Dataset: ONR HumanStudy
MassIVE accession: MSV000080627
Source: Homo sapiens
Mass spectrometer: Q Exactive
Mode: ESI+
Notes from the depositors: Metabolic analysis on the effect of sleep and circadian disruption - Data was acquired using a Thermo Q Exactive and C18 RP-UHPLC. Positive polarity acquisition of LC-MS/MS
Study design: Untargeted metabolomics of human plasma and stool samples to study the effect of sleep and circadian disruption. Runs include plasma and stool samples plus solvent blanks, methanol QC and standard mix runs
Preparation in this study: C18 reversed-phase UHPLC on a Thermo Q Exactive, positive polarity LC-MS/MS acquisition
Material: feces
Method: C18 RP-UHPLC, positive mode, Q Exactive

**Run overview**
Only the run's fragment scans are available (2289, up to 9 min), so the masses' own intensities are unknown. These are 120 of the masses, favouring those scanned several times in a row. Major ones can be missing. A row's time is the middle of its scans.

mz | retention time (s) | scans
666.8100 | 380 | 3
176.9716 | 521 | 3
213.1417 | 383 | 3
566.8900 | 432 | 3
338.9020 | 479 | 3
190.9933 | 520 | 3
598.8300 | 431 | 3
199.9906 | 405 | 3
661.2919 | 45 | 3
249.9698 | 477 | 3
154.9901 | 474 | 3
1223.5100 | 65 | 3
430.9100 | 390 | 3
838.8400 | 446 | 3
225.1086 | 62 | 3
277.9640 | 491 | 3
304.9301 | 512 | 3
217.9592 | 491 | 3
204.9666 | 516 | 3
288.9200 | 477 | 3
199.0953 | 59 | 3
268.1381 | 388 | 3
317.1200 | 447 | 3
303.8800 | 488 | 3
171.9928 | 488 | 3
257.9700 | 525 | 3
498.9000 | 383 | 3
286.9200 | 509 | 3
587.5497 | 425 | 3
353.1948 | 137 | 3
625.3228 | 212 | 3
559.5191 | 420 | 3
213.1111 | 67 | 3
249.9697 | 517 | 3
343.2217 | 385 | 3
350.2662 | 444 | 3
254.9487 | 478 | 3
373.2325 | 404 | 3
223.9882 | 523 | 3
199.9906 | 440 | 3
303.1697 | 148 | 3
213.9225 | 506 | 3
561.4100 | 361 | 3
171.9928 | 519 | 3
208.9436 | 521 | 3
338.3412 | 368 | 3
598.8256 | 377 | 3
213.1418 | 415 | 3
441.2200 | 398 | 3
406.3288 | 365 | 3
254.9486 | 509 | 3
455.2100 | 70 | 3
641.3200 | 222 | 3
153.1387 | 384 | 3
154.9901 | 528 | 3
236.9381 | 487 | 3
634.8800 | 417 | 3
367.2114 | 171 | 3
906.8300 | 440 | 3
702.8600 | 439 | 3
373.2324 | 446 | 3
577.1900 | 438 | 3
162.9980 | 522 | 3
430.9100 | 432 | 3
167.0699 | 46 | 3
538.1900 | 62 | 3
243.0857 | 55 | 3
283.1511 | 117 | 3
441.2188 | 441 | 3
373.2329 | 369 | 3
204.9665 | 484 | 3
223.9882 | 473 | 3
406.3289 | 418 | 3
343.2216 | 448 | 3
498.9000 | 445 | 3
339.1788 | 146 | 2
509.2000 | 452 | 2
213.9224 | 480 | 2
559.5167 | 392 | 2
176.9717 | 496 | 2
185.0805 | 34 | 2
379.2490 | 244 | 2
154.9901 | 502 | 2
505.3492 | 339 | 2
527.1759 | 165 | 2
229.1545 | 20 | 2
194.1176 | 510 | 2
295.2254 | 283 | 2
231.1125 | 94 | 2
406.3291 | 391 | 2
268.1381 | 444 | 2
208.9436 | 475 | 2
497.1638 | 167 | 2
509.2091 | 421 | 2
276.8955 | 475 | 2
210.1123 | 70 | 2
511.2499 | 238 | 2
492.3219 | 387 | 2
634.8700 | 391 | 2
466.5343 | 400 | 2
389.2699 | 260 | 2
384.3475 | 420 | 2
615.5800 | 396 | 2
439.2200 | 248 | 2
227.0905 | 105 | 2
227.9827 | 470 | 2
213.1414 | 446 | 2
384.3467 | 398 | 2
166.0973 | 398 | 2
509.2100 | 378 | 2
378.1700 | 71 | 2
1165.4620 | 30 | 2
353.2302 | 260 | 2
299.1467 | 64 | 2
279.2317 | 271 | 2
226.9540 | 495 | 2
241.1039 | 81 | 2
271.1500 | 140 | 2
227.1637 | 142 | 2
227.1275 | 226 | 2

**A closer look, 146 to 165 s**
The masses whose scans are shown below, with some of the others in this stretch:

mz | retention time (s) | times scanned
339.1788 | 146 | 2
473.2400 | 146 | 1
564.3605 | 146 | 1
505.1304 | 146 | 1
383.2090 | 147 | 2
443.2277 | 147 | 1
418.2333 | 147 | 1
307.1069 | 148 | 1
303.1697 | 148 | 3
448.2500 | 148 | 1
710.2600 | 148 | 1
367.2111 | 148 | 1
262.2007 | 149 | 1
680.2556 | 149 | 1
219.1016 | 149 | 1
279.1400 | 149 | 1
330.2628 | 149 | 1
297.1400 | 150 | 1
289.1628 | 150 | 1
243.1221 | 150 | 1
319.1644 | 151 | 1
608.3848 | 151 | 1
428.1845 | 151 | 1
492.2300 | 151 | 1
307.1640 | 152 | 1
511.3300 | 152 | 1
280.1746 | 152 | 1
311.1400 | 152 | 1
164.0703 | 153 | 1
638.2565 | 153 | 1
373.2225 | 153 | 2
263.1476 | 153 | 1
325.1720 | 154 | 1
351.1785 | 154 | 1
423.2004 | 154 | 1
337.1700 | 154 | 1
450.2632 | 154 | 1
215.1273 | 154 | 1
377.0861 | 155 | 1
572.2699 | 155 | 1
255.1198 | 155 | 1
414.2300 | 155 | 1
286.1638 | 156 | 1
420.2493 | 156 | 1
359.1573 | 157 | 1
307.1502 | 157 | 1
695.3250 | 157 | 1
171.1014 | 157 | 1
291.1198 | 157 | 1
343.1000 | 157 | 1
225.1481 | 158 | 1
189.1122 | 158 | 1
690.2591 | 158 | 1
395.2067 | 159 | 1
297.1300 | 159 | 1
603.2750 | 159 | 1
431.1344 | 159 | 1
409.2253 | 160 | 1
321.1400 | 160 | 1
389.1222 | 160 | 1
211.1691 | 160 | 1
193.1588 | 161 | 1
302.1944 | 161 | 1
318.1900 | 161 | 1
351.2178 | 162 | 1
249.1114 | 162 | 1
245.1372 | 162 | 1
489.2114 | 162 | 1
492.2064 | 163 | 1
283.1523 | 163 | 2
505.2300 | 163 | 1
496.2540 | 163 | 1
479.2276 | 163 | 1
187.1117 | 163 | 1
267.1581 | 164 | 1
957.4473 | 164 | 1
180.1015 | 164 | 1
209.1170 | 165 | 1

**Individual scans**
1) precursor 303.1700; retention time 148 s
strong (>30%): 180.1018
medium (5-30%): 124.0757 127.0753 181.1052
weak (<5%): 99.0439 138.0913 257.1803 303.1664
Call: Tentative composition C17H23N2O3+. Estimated probability 0.53.
Peak formulas, by exact mass:
180.1018 C10H14NO2+ loss of C7H9NO
127.0753 C7H11O2+ loss of C10H12N2O
124.0757 C7H10NO+ loss of C10H13NO2
99.0439 C5H7O2+

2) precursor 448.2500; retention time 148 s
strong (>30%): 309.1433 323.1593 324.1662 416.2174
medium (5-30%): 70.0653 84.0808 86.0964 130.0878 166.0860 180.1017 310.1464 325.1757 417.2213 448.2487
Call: Fragments with one fitting formula: 86.0964 C5H12N+, 84.0808 C5H10N+, 70.0653 C4H8N+. No formula scored well. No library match.

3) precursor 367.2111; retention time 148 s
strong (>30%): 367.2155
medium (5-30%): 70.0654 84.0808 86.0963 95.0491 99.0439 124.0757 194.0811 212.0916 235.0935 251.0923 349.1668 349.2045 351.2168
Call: Fragments with one fitting formula: 86.0963 C5H12N+, 84.0808 C5H10N+, 70.0654 C4H8N+. No formula scored well. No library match.

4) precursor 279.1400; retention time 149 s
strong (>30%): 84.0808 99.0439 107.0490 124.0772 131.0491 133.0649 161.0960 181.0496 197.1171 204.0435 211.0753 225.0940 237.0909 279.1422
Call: No formula scored well. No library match.

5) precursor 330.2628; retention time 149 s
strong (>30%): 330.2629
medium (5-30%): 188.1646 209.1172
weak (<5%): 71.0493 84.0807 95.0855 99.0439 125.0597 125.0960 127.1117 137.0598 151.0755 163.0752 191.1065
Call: Fragments with one fitting formula: 95.0855 C7H11+, 84.0807 C5H10N+. Candidate ion formulas, none certain: C18H36NO4+ 0.21. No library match.

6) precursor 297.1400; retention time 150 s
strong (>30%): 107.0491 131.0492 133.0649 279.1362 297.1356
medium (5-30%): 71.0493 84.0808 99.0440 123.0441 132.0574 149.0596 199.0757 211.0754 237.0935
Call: Fragments with one fitting formula: 84.0808 C5H10N+. No formula scored well. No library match.

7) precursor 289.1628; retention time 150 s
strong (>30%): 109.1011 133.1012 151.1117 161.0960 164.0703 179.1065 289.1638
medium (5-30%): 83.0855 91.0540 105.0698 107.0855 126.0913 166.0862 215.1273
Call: Fragments with one fitting formula: 133.1012 C10H13+, 109.1011 C8H13+, 107.0855 C8H11+, 105.0698 C8H9+, 91.0540 C7H7+, 83.0855 C6H11+. No formula scored well. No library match.

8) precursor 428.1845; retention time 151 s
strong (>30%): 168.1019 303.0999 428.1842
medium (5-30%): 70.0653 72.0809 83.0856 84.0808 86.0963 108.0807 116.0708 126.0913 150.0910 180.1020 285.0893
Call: Fragments with one fitting formula: 116.0708 C5H10NO2+, 108.0807 C7H10N+, 86.0963 C5H12N+, 84.0808 C5H10N+, 83.0856 C6H11+, 72.0809 C4H10N+, 70.0653 C4H8N+. Candidate ion formulas, none certain: C27H26NO4+ 0.39. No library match.

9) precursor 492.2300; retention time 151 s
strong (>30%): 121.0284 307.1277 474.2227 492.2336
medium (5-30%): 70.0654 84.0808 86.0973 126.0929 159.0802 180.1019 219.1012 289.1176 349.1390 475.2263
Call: Fragments with one fitting formula: 86.0973 C5H12N+, 84.0808 C5H10N+, 70.0654 C4H8N+. Candidate ion formulas, none certain: C22H35N3NaO8+ 0.13. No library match.

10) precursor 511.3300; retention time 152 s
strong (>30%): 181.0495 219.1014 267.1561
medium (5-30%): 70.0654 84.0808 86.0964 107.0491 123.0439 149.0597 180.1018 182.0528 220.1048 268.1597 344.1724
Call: Fragments with one fitting formula: 86.0964 C5H12N+, 84.0808 C5H10N+, 70.0654 C4H8N+. No formula scored well. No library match.

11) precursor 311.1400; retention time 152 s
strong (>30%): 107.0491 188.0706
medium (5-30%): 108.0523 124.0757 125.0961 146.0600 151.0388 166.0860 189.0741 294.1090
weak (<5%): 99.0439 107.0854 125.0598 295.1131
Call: C18H19N2O3+; most likely C18H18N2O3 as [M+H]+. No structure assigned. Estimated probability 0.95.
Chance of each structure for C18H18N2O3 [M+H]+:
O=C(O)C(Cc1c[nH]c2ccccc12)NCc1ccc(O)cc1 0.14
not listed 0.86
Peak formulas, by exact mass:
188.0706 C11H10NO2+ loss of C7H9NO
166.0860 C9H12NO2+ loss of C9H7NO
151.0388 C8H7O3+ loss of C10H12N2
146.0600 C9H8NO+ loss of C9H11NO2
125.0598 C7H9O2+ loss of C11H10N2O
124.0757 C7H10NO+ loss of C11H9NO2
107.0491 C7H7O+

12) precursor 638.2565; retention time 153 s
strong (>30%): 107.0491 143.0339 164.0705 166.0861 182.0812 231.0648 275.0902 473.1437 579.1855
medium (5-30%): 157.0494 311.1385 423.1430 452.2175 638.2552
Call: Neutral losses: C3H9N to 579.1855. Candidate ion formulas, none certain: C32H41NNaO11+ 0.10. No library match.

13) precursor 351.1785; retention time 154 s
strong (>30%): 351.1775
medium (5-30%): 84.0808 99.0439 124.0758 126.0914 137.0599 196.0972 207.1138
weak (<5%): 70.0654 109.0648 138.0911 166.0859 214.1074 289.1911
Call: Fragments with one fitting formula: 84.0808 C5H10N+, 70.0654 C4H8N+. No formula scored well. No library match.

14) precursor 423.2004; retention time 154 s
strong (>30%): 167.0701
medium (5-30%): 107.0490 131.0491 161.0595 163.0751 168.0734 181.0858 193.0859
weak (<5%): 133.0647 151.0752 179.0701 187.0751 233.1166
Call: [M+H]+ of C22H30O8; best candidate, uncertain: 5,5'-Dimethoxysecoisolariciresinol, COc1cc(CC(CO)C(CO)Cc2cc(OC)c(O)c(OC)c2)cc(OC)c1O. Estimated probability 0.56. Likely class: Dibenzylbutane lignans.
Chance of each structure for C22H30O8 [M+H]+:
5,5'-Dimethoxysecoisolariciresinol, COc1cc(CC(CO)C(CO)Cc2cc(OC)c(O)c(OC)c2)cc(OC)c1O 0.56
COc1cc(CC(O)C(O)CC(O)CCc2cc(OC)c(O)c(OC)c2)ccc1O 0.04
not listed 0.40
Peak formulas, by exact mass:
193.0859 C11H13O3+
181.0858 C10H13O3+
167.0701 C9H11O3+
163.0751 C10H11O2+
161.0595 C10H9O2+
131.0491 C9H7O+
107.0490 C7H7O+

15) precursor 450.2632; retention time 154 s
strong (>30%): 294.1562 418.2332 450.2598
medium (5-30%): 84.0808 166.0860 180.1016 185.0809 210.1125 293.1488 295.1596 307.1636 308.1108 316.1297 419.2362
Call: Tentative composition C21H41NO7P+. The call may need more than this one scan.

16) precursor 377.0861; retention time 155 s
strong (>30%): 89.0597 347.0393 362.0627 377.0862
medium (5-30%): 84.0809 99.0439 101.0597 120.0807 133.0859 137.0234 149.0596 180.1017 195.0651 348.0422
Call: Fragments with one fitting formula: 120.0807 C8H10N+, 89.0597 C4H9O2+, 84.0809 C5H10N+. Candidate ion formulas, none certain: C12H18N4O8P+ 0.09. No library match.

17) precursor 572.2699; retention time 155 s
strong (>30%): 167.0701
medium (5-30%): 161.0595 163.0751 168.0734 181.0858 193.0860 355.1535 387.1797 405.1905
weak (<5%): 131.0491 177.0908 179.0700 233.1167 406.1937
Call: [M+NH4]+ of C27H38O12; a weak lead is Ssioriside, COc1cc(CC(CO)C(COC2OCC(O)C(O)C2O)Cc2cc(OC)c(O)c(OC)c2)cc(OC)c1O or something close to it. Estimated probability 0.69. Likely class: Lignan glycosides.
Peak formulas, by exact mass:
405.1905 C22H29O7+ loss of C5H13NO5
233.1167 C14H17O3+
193.0860 C11H13O3+
181.0858 C10H13O3+
179.0700 C10H11O3+
177.0908 C11H13O2+
167.0701 C9H11O3+
163.0751 C10H11O2+
161.0595 C10H9O2+

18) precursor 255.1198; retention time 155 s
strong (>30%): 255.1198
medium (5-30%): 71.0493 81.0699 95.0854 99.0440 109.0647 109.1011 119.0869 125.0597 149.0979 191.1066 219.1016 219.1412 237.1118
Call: Fragments with one fitting formula: 109.1011 C8H13+, 95.0854 C7H11+, 81.0699 C6H9+. No formula scored well. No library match.

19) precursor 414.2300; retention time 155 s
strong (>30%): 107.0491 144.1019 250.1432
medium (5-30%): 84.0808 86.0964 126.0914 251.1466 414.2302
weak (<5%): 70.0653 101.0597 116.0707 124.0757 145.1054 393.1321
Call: Candidate ion formulas, none certain: C21H36NO5S+ 0.59. The first would be C21H35NO5S as [M+H]+. If C21H36NO5S+: assigned product ions: 250.1432 C14H20NO3+, 144.1019 C7H14NO2+, 126.0914 C7H12NO+, 107.0491 C7H7O+, 101.0597 C5H9O2+, 86.0964 C5H12N+, 84.0808 C5H10N+, 70.0653 C4H8N+. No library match.

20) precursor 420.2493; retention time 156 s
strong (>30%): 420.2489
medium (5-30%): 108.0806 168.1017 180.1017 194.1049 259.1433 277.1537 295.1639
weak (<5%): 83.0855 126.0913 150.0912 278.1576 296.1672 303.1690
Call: Fragments with one fitting formula: 108.0806 C7H10N+, 83.0855 C6H11+. No formula scored well. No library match.

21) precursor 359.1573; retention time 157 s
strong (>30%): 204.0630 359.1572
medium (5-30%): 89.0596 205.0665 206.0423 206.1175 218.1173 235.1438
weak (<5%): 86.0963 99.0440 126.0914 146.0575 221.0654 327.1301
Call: Tentative composition C17H24N2NaO5+. Estimated probability 0.53.
Peak formulas, by exact mass:
359.1572 C17H24N2NaO5+ (precursor)
327.1301 C16H20N2NaO4+ loss of CH4O
235.1438 C13H19N2O2+ loss of C4H5NaO3
218.1173 C13H16NO2+ loss of C4H8NNaO3
206.1175 C12H16NO2+ loss of C5H8NNaO3
206.0423 C8H9NNaO4+ loss of C9H15NO
204.0630 C9H11NNaO3+ loss of C8H13NO2
146.0575 C7H9NNaO+
126.0914 C7H12NO+
99.0440 C5H7O2+
86.0963 C5H12N+

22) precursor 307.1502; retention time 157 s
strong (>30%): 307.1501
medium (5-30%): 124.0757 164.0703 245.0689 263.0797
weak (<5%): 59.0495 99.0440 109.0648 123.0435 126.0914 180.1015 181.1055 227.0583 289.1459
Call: Fragments with one fitting formula: 59.0495 C3H7O+. No formula scored well. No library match.

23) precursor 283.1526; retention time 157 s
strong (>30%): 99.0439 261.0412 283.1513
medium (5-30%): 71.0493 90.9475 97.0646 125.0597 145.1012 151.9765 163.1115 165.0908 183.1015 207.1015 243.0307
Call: Tentative composition C15H23O5+. This scan alone may not settle the call. Estimated probability 0.89.
Chance of each structure for C15H22O5 [M+H]+:
2,5,8,11,14-Pentadecanepentone, CC(=O)CCC(=O)CCC(=O)CCC(=O)CCC(C)=O 0.11
4,4-bis(2-oxopropyl)nonane-2,5,8-trione, CC(=O)CCC(=O)C(CC(C)=O)(CC(C)=O)CC(C)=O 0.05
not listed 0.84
Peak formulas, by exact mass:
283.1513 C15H23O5+ (precursor)
207.1015 C12H15O3+ loss of C3H8O2
183.1015 C10H15O3+ loss of C5H8O2
165.0908 C10H13O2+ loss of C5H10O3
163.1115 C11H15O+ loss of C4H8O4
145.1012 C11H13+ loss of C4H10O5
125.0597 C7H9O2+ loss of C8H14O3
99.0439 C5H7O2+ loss of C10H16O3
97.0646 C6H9O+ loss of C9H14O4
71.0493 C4H7O+

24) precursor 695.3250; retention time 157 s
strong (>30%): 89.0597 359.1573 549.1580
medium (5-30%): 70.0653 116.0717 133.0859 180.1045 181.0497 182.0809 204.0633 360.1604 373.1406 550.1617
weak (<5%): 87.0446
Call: Fragments with one fitting formula: 89.0597 C4H9O2+, 70.0653 C4H8N+. No formula scored well. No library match.

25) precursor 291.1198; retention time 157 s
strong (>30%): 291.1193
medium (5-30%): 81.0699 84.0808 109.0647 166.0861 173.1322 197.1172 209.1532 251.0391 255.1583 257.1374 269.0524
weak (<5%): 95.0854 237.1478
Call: Fragments with one fitting formula: 95.0854 C7H11+, 84.0808 C5H10N+, 81.0699 C6H9+. No formula scored well. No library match.

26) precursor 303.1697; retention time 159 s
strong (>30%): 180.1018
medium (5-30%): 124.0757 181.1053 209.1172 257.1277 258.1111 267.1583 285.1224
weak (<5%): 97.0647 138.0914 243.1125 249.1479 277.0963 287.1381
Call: Neutral losses: C2H7N to 258.1111. Candidate ion formulas, none certain: C17H23N2O3+ 0.28. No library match.

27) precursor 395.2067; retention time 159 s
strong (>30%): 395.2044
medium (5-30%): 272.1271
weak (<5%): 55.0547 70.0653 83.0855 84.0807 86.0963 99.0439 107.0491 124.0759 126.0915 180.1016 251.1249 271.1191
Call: Fragments with one fitting formula: 86.0963 C5H12N+, 84.0807 C5H10N+, 83.0855 C6H11+, 70.0653 C4H8N+, 55.0547 C4H7+. Candidate ion formulas, none certain: C22H27N4O3+ 0.39. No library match.

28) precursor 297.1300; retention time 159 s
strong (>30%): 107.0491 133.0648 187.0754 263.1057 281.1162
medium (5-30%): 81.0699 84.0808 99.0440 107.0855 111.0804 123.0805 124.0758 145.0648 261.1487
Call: Fragments with one fitting formula: 107.0855 C8H11+, 84.0808 C5H10N+, 81.0699 C6H9+. No formula scored well. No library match.

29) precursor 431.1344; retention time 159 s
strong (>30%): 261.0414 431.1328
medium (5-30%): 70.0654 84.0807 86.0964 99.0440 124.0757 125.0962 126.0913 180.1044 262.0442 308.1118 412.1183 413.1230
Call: Neutral losses: H2O to 413.1230. Fragments with one fitting formula: 86.0964 C5H12N+, 84.0807 C5H10N+, 70.0654 C4H8N+. Candidate ion formulas, none certain: C23H19N4O5+ 0.39. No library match.

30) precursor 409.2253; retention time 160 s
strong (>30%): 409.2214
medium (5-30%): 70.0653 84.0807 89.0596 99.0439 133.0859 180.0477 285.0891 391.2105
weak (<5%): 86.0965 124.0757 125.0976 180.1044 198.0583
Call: Fragments with one fitting formula: 89.0596 C4H9O2+, 86.0965 C5H12N+, 84.0807 C5H10N+, 70.0653 C4H8N+. No formula scored well. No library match.

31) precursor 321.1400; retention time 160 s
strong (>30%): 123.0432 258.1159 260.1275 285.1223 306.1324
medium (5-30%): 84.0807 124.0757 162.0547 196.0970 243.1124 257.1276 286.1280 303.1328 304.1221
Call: Fragments with one fitting formula: 84.0807 C5H10N+. No formula scored well. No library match.

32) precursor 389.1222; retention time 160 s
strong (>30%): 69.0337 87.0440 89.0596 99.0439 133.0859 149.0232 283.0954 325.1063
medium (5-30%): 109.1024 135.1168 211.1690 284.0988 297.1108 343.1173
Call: Neutral losses: CH2O2 to 343.1173, CH2O2 + H2O to 325.1063. Fragments with one fitting formula: 135.1168 C10H15+, 89.0596 C4H9O2+, 87.0440 C4H7O2+. No formula scored well. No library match.

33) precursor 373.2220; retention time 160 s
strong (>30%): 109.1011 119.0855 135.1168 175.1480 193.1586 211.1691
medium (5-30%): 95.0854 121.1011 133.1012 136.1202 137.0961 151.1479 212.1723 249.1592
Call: C19H33O7+; most likely C19H32O7 as [M+H]+. No structure assigned. Estimated probability 0.98. Likely class: Fatty Acyls.
Chance of each structure for C19H32O7 [M+H]+:
CC1=CC(=O)CC(C)(C)C1CCC(C)OC1OC(CO)C(O)C(O)C1O 0.12
not listed 0.88
Peak formulas, by exact mass:
211.1691 C13H23O2+ loss of C6H10O5
193.1586 C13H21O+ loss of C6H12O6
175.1480 C13H19+ loss of C6H14O7
151.1479 C11H19+
137.0961 C9H13O+
135.1168 C10H15+
133.1012 C10H13+
121.1011 C9H13+
119.0855 C9H11+
109.1011 C8H13+
95.0854 C7H11+

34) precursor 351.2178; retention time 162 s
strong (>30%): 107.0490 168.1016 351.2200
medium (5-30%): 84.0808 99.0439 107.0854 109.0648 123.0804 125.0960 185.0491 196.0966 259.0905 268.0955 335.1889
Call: Fragments with one fitting formula: 107.0854 C8H11+, 84.0808 C5H10N+. No formula scored well. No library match.

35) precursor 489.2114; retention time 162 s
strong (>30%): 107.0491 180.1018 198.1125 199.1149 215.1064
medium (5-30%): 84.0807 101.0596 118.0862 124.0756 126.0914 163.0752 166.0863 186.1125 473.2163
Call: Fragments with one fitting formula: 118.0862 C5H12NO2+, 84.0807 C5H10N+. No formula scored well. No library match.

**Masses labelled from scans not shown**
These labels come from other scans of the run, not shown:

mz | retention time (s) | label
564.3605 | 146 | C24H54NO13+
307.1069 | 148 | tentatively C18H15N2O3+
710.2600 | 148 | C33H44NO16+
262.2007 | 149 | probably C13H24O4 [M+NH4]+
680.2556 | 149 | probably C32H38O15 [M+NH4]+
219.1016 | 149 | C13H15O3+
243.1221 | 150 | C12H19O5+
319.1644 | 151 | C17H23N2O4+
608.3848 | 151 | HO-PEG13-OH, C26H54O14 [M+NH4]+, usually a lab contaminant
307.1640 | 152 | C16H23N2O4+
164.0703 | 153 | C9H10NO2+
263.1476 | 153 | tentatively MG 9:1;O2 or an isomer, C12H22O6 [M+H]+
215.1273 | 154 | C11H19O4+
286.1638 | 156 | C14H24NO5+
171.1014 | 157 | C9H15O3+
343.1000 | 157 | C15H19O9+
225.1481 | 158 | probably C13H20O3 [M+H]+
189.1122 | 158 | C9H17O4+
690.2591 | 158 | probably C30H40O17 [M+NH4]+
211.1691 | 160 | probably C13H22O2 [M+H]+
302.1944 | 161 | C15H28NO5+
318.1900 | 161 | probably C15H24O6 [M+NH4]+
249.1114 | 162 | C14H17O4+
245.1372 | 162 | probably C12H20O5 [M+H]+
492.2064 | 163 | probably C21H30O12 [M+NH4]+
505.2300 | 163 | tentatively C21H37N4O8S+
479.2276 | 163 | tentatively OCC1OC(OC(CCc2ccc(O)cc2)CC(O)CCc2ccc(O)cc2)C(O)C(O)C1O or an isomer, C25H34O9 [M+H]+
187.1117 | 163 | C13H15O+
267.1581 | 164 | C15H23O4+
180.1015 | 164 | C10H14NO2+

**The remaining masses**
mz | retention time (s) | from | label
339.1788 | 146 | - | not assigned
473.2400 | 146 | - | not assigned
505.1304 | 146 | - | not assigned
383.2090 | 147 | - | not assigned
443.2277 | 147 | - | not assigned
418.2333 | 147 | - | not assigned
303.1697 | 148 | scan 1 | tentatively C17H23N2O3+
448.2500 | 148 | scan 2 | not assigned
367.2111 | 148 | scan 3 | not assigned
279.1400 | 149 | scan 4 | not assigned
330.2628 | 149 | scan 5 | not assigned
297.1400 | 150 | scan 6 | not assigned
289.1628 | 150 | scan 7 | not assigned
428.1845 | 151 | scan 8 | not assigned
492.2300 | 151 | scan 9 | not assigned
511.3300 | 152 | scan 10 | not assigned
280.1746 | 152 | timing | probably [M+NH4]+ of the molecule that gives 263.1476 (tentatively MG 9:1;O2 or an isomer)
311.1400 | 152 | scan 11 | probably C18H18N2O3 [M+H]+
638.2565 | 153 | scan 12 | not assigned
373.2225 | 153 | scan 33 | probably C19H32O7 [M+H]+
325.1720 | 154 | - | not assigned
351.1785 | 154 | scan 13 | not assigned
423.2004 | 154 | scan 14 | tentatively 5,5'-Dimethoxysecoisolariciresinol, C22H30O8 [M+H]+
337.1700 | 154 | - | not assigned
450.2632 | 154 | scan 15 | tentatively C21H41NO7P+
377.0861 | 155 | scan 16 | not assigned
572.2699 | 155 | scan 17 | tentatively Ssioriside or an isomer, C27H38O12 [M+NH4]+
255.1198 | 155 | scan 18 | not assigned
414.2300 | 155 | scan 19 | not assigned
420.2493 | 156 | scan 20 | not assigned
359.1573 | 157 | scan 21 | tentatively C17H24N2NaO5+
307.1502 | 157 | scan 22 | not assigned
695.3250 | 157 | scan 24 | not assigned
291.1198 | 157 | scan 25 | not assigned
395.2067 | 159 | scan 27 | not assigned
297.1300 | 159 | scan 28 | not assigned
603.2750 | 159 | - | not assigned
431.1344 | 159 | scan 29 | not assigned
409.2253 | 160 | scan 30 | not assigned
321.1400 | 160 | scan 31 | not assigned
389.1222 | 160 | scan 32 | not assigned
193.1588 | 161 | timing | probably [M+H-H2O]+ of the molecule that gives 211.1691 (C13H22O2)
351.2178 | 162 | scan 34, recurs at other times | not assigned (perhaps background, or a peak's tail)
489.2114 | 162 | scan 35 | not assigned
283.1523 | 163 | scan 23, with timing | probably [M+H-H2O]+ of the molecule that gives 318.1900 (C15H24O6)
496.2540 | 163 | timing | probably [M+NH4]+ of the molecule that gives 479.2276 (C25H34O9)
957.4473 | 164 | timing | probably [2M+H]+ of the molecule that gives 479.2276 (C25H34O9)
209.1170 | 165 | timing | probably [M+H-2H2O]+ of the molecule that gives 245.1372 (C12H20O5)

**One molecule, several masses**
- At 153 s, 2 masses probably come from one molecule, tentatively MG 9:1;O2 or an isomer (C12H22O6): 263.1476 [M+H]+ and 280.1746 [M+NH4]+.
- At 160 s, 2 masses probably come from one molecule, C13H22O2: 211.1691 [M+H]+ and 193.1588 [M+H-H2O]+.
- At 161 s, 2 masses probably come from one molecule, C15H24O6: 318.1900 [M+NH4]+ and 283.1523 [M+H-H2O]+.
- At 162 s, 2 masses probably come from one molecule, C12H20O5: 245.1372 [M+H]+ and 209.1170 [M+H-2H2O]+.
- At 163 s, 3 masses probably come from one molecule, tentatively OCC1OC(OC(CCc2ccc(O)cc2)CC(O)CCc2ccc(O)cc2)C(O)C(O)C1O or an isomer (C25H34O9): 479.2276 [M+H]+, 496.2540 [M+NH4]+ and 957.4473 [2M+H]+.